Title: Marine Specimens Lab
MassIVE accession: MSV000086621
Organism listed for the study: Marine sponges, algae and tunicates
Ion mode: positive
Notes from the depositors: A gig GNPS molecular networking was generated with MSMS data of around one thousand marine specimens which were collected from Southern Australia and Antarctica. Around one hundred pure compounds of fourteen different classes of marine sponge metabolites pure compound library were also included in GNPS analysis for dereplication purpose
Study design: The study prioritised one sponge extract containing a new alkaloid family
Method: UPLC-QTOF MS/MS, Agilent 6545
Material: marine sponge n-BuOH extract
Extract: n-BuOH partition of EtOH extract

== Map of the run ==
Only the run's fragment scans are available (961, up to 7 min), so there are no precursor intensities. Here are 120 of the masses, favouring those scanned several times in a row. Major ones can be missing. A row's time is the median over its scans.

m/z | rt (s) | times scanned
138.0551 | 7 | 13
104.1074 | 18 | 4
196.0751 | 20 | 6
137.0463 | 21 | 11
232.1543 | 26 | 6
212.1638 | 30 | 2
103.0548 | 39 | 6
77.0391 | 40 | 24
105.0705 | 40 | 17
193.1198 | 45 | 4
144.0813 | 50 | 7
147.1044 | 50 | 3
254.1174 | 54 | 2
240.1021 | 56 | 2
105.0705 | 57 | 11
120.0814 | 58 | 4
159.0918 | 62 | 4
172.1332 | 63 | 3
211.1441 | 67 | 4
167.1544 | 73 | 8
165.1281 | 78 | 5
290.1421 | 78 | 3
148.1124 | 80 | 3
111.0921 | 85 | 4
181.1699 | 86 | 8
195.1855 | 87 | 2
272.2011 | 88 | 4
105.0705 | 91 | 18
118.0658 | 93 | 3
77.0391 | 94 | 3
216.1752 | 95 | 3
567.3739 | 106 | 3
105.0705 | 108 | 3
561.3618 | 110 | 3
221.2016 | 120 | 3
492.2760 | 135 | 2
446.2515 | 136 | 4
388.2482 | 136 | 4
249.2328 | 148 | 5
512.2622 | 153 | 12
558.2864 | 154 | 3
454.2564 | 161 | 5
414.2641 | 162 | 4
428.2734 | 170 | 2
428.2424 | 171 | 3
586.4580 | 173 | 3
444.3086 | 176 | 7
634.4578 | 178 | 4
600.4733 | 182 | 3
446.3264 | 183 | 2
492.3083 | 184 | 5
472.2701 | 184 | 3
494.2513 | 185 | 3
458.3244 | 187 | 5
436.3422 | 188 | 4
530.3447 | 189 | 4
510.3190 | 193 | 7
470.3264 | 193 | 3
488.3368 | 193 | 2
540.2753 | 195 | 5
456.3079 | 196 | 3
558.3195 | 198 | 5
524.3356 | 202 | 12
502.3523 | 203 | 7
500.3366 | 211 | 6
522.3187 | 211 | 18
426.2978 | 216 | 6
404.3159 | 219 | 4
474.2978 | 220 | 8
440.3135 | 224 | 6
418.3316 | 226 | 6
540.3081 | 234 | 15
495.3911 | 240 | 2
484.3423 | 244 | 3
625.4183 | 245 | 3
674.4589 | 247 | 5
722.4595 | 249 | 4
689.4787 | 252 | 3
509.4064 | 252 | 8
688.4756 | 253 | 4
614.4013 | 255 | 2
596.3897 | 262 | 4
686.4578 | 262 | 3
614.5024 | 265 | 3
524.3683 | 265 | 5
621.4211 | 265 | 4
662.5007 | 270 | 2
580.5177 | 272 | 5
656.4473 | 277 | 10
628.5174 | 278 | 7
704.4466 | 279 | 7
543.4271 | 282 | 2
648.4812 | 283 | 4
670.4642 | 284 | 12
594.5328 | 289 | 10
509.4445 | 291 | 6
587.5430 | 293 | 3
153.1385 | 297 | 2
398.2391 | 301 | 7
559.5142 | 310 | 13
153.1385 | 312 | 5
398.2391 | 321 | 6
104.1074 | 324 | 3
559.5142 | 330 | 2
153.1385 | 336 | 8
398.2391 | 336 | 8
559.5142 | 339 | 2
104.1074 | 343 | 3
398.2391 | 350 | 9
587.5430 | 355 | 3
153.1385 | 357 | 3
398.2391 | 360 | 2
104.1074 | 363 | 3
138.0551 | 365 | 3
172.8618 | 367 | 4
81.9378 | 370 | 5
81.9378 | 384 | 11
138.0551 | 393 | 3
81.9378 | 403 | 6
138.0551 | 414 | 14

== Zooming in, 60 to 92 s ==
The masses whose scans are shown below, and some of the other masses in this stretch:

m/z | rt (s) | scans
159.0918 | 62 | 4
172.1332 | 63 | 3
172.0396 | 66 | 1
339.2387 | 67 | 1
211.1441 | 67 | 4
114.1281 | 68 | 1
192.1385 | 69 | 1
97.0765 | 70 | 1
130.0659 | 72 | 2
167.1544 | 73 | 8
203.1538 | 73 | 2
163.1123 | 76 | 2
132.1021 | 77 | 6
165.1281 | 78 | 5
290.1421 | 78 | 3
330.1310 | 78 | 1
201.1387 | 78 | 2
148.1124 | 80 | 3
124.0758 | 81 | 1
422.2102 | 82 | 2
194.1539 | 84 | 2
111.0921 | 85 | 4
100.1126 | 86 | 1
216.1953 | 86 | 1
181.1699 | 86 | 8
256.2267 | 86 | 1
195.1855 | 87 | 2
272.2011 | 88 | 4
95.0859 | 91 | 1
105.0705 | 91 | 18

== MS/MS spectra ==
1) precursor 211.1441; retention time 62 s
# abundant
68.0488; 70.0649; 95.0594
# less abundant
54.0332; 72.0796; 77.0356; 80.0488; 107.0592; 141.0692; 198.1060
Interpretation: C11H19N2O2+; most likely C11H18N2O2 as [M+H]+. No structure assigned. (p = 0.86).
Possible structures for C11H18N2O2 [M+H]+ (probability):
- 0.10 Cyclo(proline-leucine), CC(C)CC1NC(=O)C2CCCN2C1=O
- 0.90 something else
Peak assignments:
- 107.0592: C6H7N2+
- 95.0594: C5H7N2+
- 80.0488: C5H6N+
- 72.0796: C4H10N+
- 70.0649: C4H8N+
- 68.0488: C4H6N+
- 54.0332: C3H4N+

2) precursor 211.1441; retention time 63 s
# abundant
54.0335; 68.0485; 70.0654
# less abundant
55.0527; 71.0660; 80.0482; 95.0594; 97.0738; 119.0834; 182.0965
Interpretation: C11H19N2O2+; most likely C11H18N2O2 as [M+H]+. No structure assigned. (p = 0.83).
Peak assignments:
- 95.0594: C5H7N2+
- 80.0482: C5H6N+
- 70.0654: C4H8N+
- 68.0485: C4H6N+
- 55.0527: C4H7+
- 54.0335: C3H4N+

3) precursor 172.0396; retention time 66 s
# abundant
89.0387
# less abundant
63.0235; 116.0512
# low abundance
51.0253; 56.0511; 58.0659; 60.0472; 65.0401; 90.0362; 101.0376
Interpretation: Tentative formulas, best first: C10H6NO2+ 0.63. Under C10H6NO2+: assigned ions: 101.0376 C8H5+, 89.0387 C7H5+, 63.0235 C5H3+. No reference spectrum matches.

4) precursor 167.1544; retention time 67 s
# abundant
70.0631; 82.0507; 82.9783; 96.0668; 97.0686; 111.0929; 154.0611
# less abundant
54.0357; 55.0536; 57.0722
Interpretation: Ion formula probably C10H19N2+. Some main peaks are unassigned, so the spectrum may be mixed.

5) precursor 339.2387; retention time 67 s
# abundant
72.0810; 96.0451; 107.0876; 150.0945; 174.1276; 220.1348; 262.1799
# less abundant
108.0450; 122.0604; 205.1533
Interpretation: Low-mass fragments fit 174.1276 C12H16N+, 72.0810 C4H10N+. Tentative formulas, best first: C17H31N4O3+ 0.15. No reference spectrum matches.

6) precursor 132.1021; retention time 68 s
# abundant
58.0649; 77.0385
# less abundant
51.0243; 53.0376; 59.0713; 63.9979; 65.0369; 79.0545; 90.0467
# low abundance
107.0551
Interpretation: Ion formula C6H14NO2+; adduct and structure open. A better scan would help confirm this. (p = 0.98).
Peak assignments:
- 79.0545: C6H7+ loss of 2 H2O + NH3
- 58.0649: C3H8N+ loss of C3H6O2
- 53.0376: C4H5+
- 51.0243: C4H3+

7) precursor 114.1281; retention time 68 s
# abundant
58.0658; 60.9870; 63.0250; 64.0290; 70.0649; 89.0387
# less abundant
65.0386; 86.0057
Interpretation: Ion formula probably C7H16N+. Some main peaks are unassigned, so the spectrum may be mixed.

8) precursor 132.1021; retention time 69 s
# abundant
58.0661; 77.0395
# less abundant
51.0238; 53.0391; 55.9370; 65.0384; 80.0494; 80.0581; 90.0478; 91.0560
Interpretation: Ion formula C6H14NO2+; adduct and structure open. A better scan would help confirm this. (p = 0.98).
Peak assignments:
- 80.0494: C5H6N+
- 65.0384: C5H5+
- 58.0661: C3H8N+ loss of C3H6O2
- 53.0391: C4H5+
- 51.0238: C4H3+

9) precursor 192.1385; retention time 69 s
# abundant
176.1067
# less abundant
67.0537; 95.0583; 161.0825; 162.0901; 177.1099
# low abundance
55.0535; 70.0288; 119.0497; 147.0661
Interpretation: Ion formula probably C12H18NO+. (p = 0.59).
Peak assignments:
- 176.1067: C11H14NO+ loss of CH4
- 162.0901: C10H12NO+ loss of C2H6
- 119.0497: C8H7O+ loss of C4H11N
- 70.0288: C3H4NO+
- 67.0537: C5H7+
- 55.0535: C4H7+

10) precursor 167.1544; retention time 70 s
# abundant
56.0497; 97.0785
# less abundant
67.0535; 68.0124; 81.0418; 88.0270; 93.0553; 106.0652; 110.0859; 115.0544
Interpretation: Ion formula C10H19N2+; adduct and structure open. A better scan would help confirm this. Some main peaks are unassigned, so the spectrum may be mixed.

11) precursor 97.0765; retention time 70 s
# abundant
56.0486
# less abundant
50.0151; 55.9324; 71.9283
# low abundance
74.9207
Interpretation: Ion formula probably C5H9N2+. Possibly formed in the source. (p = 0.77).
Peak assignments:
- 56.0486: C3H6N+ loss of C2H3N

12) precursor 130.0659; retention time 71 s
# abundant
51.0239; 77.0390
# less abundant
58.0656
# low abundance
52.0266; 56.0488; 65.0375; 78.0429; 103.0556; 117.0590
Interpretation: Ion formula C9H8N+; adduct and structure open. (p = 1.00).
Peak assignments:
- 103.0556: C8H7+ loss of HCN
- 77.0390: C6H5+ loss of C3H3N
- 65.0375: C5H5+ loss of C4H3N
- 51.0239: C4H3+ loss of C5H5N

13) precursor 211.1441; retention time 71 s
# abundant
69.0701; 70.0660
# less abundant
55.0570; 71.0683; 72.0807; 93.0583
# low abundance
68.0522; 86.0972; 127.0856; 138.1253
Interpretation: C11H19N2O2+; most likely C11H18N2O2 as [M+H]+. No structure assigned. (p = 0.81). Likely class: Carboxylic acids and derivatives.
Peak assignments:
- 127.0856: C6H11N2O+ loss of C5H8O
- 86.0972: C5H12N+
- 72.0807: C4H10N+
- 70.0660: C4H8N+
- 69.0701: C5H9+

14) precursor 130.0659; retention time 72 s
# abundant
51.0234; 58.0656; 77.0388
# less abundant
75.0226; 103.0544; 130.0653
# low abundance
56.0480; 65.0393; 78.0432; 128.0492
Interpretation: Ion formula C9H8N+; adduct and structure open. A better scan would help confirm this. (p = 0.93).
Peak assignments:
- 130.0653: C9H8N+ precursor
- 103.0544: C8H7+ loss of HCN
- 77.0388: C6H5+ loss of C3H3N
- 65.0393: C5H5+ loss of C4H3N
- 51.0234: C4H3+ loss of C5H5N

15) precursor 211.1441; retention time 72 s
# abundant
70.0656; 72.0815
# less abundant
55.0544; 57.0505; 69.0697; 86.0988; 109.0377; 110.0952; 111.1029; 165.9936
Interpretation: C11H19N2O2+; most likely C11H18N2O2 as [M+H]+. No structure assigned. (p = 0.74).
Peak assignments:
- 110.0952: C7H12N+
- 72.0815: C4H10N+
- 70.0656: C4H8N+
- 69.0697: C5H9+
- 55.0544: C4H7+

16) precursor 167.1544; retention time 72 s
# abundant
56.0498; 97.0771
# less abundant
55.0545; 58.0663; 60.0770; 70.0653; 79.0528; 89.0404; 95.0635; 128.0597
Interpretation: Ion formula C10H19N2+; adduct and structure open. (p = 0.95).
Peak assignments:
- 97.0771: C5H9N2+ loss of C5H10
- 79.0528: C6H7+ loss of C4H12N2
- 70.0653: C4H8N+ loss of C6H11N
- 58.0663: C3H8N+
- 56.0498: C3H6N+
- 55.0545: C4H7+

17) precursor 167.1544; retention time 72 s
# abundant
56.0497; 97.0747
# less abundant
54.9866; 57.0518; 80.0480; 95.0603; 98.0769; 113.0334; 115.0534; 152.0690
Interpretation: Ion formula probably C10H19N2+. (p = 0.79).
Peak assignments:
- 97.0747: C5H9N2+ loss of C5H10
- 95.0603: C5H7N2+ loss of C5H12
- 80.0480: C5H6N+ loss of C5H13N
- 56.0497: C3H6N+

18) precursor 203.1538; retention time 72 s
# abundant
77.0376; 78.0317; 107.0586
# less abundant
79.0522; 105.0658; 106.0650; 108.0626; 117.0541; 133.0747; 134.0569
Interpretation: Ion formula probably C13H19N2+. Some main peaks are unassigned, so the spectrum may be mixed.

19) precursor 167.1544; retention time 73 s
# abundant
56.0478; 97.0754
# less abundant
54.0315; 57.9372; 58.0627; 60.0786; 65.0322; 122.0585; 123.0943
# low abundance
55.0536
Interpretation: Ion formula C10H19N2+; adduct and structure open. Some main peaks are unassigned, so the spectrum may be mixed.

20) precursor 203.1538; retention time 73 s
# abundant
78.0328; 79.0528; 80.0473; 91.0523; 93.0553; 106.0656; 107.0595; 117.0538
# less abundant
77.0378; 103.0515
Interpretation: Ion formula probably C13H19N2+. (p = 0.60).
Peak assignments:
- 107.0595: C6H7N2+ loss of C7H12
- 106.0656: C7H8N+ loss of C6H11N
- 79.0528: C6H7+
- 78.0328: C5H4N+
- 77.0378: C6H5+

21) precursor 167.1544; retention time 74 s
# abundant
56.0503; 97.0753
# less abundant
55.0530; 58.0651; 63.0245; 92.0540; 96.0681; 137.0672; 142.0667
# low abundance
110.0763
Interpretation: Ion formula probably C10H19N2+. (p = 0.87).
Peak assignments:
- 97.0753: C5H9N2+ loss of C5H10
- 58.0651: C3H8N+
- 56.0503: C3H6N+
- 55.0530: C4H7+

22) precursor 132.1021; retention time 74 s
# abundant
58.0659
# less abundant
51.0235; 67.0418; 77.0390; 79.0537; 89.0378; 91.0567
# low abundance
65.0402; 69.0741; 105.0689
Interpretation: Ion formula C6H14NO2+; adduct and structure open. A better scan would help confirm this. (p = 0.98).
Peak assignments:
- 79.0537: C6H7+ loss of 2 H2O + NH3
- 58.0659: C3H8N+ loss of C3H6O2
- 51.0235: C4H3+

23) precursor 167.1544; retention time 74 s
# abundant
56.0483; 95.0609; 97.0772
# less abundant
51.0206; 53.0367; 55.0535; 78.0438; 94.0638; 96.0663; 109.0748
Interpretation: Ion formula C10H19N2+; adduct and structure open. (p = 0.95).
Peak assignments:
- 109.0748: C6H9N2+ loss of C4H10
- 97.0772: C5H9N2+ loss of C5H10
- 95.0609: C5H7N2+ loss of C5H12
- 94.0638: C6H8N+ loss of C4H11N
- 56.0483: C3H6N+
- 55.0535: C4H7+

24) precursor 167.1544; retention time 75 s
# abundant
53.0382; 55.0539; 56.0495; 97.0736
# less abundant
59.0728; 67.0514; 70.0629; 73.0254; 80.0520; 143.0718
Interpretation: Ion formula probably C10H19N2+. (p = 0.79).
Peak assignments:
- 56.0495: C3H6N+
- 55.0539: C4H7+
- 53.0382: C4H5+

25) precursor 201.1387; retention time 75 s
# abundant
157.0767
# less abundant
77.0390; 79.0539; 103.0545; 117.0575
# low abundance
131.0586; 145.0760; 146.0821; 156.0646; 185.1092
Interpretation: C13H17N2+; most likely C13H16N2 as [M+H]+. No structure assigned. (p = 0.84).
Peak assignments:
- 157.0767: C10H9N2+ loss of C3H8
- 145.0760: C9H9N2+ loss of C4H8
- 103.0545: C8H7+ loss of C5H10N2
- 79.0539: C6H7+
- 77.0390: C6H5+

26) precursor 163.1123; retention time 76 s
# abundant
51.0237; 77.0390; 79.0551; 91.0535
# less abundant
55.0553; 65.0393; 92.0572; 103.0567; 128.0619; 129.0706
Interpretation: C11H15O+; most likely C11H14O as [M+H]+. No structure assigned. (p = 0.80).
Peak assignments:
- 129.0706: C10H9+
- 91.0535: C7H7+ loss of C4H8O
- 79.0551: C6H7+ loss of C5H8O
- 77.0390: C6H5+ loss of C5H10O
- 65.0393: C5H5+ loss of C6H10O
- 55.0553: C4H7+
- 51.0237: C4H3+

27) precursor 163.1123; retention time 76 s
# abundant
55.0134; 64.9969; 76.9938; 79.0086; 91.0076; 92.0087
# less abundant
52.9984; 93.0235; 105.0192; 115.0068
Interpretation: Ion formula C11H15O+; adduct and structure open. A better scan would help confirm this. Some main peaks are unassigned, so the spectrum may be mixed.

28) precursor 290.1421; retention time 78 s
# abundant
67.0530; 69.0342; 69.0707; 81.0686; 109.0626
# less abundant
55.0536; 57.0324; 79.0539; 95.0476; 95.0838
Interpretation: Low-mass fragments fit 69.0707 C5H9+, 57.0324 C3H5O+, 55.0536 C4H7+. No formula scored well. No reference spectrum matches.

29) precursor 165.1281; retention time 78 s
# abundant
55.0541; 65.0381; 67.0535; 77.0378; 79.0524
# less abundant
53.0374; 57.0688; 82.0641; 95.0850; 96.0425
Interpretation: Low-mass fragments fit 57.0688 C4H9+, 55.0541 C4H7+. No formula scored well. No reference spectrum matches.

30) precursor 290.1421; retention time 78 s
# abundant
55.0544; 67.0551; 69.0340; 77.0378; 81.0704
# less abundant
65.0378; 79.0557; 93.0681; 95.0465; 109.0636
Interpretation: Low-mass fragments fit 81.0704 C6H9+, 67.0551 C5H7+, 55.0544 C4H7+. No formula scored well. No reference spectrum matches.

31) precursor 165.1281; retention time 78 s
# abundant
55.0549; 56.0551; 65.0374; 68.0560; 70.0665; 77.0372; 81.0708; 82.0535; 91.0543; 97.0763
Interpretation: Low-mass fragments fit 97.0763 C5H9N2+, 91.0543 C7H7+, 81.0708 C6H9+, 55.0549 C4H7+. No formula scored well. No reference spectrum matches.

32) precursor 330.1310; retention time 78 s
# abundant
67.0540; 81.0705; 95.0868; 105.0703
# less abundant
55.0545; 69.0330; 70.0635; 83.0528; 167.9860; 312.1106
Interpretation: Low-mass fragments fit 105.0703 C8H9+, 95.0868 C7H11+, 81.0705 C6H9+, 70.0635 C4H8N+, 55.0545 C4H7+. No formula scored well. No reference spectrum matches.

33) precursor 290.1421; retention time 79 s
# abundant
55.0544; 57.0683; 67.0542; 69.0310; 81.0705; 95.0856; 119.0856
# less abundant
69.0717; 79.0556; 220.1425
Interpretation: Low-mass fragments fit 119.0856 C9H11+, 95.0856 C7H11+, 81.0705 C6H9+, 79.0556 C6H7+, 67.0542 C5H7+, 57.0683 C4H9+, 55.0544 C4H7+. No formula scored well. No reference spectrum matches.

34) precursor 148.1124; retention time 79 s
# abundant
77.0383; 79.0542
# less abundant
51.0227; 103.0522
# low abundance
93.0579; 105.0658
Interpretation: Ion formula C10H14N+; adduct and structure open. (p = 0.99).
Peak assignments:
- 79.0542: C6H7+ loss of C4H7N
- 77.0383: C6H5+ loss of C4H9N
- 51.0227: C4H3+ loss of C6H11N

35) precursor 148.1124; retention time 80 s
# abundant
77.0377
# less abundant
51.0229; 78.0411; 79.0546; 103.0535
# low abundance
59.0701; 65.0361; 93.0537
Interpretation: Ion formula C10H14N+; adduct and structure open. (p = 0.99).
Peak assignments:
- 103.0535: C8H7+ loss of C2H7N
- 79.0546: C6H7+ loss of C4H7N
- 77.0377: C6H5+ loss of C4H9N
- 51.0229: C4H3+ loss of C6H11N

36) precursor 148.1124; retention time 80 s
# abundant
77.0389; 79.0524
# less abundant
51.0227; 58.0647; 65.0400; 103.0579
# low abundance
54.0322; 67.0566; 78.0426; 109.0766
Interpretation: Low-mass fragments fit 77.0389 C6H5+. No formula scored well. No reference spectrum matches.

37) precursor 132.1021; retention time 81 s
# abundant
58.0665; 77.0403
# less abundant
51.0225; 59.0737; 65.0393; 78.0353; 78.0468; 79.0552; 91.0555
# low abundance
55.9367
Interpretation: Ion formula C6H14NO2+; adduct and structure open. (p = 1.00).
Possible structures (probability):
- 0.31 Alanine betaine, CC(C(=O)[O-])[N+](C)(C)C as [M+H]+
- 0.07 (2-methoxy-2-oxoethyl)-trimethylazanium, COC(=O)C[N+](C)(C)C as [M]+
- 0.04 Beta-alanine betaine, C[N+](C)(C)CCC(=O)[O-] as [M+H]+
- 0.04 (3-hydroxy-2-oxopropyl)-trimethylazanium, C[N+](C)(C)CC(=O)CO as [M]+
- 0.54 something else
Peak assignments:
- 79.0552: C6H7+ loss of 2 H2O + NH3
- 65.0393: C5H5+
- 58.0665: C3H8N+ loss of C3H6O2
- 51.0225: C4H3+

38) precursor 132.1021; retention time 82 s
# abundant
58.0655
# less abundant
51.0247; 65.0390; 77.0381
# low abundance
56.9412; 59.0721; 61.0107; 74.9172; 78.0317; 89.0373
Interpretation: Ion formula C6H14NO2+; adduct and structure open. A better scan would help confirm this. (p = 0.96).
Peak assignments:
- 65.0390: C5H5+
- 58.0655: C3H8N+ loss of C3H6O2

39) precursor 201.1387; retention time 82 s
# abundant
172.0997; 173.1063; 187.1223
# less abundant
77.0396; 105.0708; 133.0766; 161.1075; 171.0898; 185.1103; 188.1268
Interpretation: C13H17N2+; most likely C13H16N2 as [M+H]+. No structure assigned. (p = 0.80).
Peak assignments:
- 187.1223: C12H15N2+ loss of CH2
- 173.1063: C11H13N2+ loss of C2H4
- 161.1075: C10H13N2+ loss of C3H4
- 133.0766: C8H9N2+ loss of C5H8
- 105.0708: C8H9+ loss of C5H8N2
- 77.0396: C6H5+

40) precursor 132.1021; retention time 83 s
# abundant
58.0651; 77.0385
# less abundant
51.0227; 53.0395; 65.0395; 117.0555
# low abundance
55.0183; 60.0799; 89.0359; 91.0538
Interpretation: Ion formula C6H14NO2+; adduct and structure open. (p = 1.00).
Possible structures (probability):
- 0.31 Alanine betaine, CC(C(=O)[O-])[N+](C)(C)C as [M+H]+
- 0.07 (2-methoxy-2-oxoethyl)-trimethylazanium, COC(=O)C[N+](C)(C)C as [M]+
- 0.04 Beta-alanine betaine, C[N+](C)(C)CCC(=O)[O-] as [M+H]+
- 0.04 (3-hydroxy-2-oxopropyl)-trimethylazanium, C[N+](C)(C)CC(=O)CO as [M]+
- 0.54 something else
Peak assignments:
- 65.0395: C5H5+
- 60.0799: C3H10N+ loss of C3H4O2
- 58.0651: C3H8N+ loss of C3H6O2
- 55.0183: C3H3O+
- 53.0395: C4H5+
- 51.0227: C4H3+

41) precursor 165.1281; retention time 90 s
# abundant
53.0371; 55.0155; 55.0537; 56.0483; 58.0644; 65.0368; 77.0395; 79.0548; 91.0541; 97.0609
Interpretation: Low-mass fragments fit 91.0541 C7H7+, 79.0548 C6H7+, 77.0395 C6H5+, 55.0537 C4H7+. No formula scored well. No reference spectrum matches.

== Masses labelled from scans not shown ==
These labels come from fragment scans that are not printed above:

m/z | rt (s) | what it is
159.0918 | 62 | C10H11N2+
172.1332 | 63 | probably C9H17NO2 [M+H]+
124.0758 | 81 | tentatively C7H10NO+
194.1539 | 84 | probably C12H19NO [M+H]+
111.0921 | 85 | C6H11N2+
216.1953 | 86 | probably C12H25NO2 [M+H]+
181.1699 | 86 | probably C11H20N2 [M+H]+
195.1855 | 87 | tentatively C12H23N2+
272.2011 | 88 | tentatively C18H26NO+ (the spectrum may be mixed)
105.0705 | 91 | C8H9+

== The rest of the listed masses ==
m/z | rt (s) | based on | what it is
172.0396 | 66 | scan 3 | unknown
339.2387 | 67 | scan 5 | unknown
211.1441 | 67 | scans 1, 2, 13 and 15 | probably C11H18N2O2 [M+H]+
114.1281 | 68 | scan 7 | tentatively C7H16N+ (the spectrum may be mixed)
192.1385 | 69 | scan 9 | tentatively C12H18NO+
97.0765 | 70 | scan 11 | tentatively C5H9N2+
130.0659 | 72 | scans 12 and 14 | C9H8N+
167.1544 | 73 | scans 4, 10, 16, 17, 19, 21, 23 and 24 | tentatively C10H19N2+ (the spectrum may be mixed)
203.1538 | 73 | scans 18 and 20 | tentatively C13H19N2+ (the spectrum may be mixed)
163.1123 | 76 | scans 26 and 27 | probably C11H14O [M+H]+
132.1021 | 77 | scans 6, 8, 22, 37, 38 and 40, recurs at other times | probably C6H14NO2+ (perhaps background, or a peak's tail)
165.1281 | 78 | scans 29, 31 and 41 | unknown
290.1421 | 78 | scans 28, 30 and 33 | unknown
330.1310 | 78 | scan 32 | unknown
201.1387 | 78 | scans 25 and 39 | probably C13H16N2 [M+H]+
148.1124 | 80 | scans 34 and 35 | C10H14N+
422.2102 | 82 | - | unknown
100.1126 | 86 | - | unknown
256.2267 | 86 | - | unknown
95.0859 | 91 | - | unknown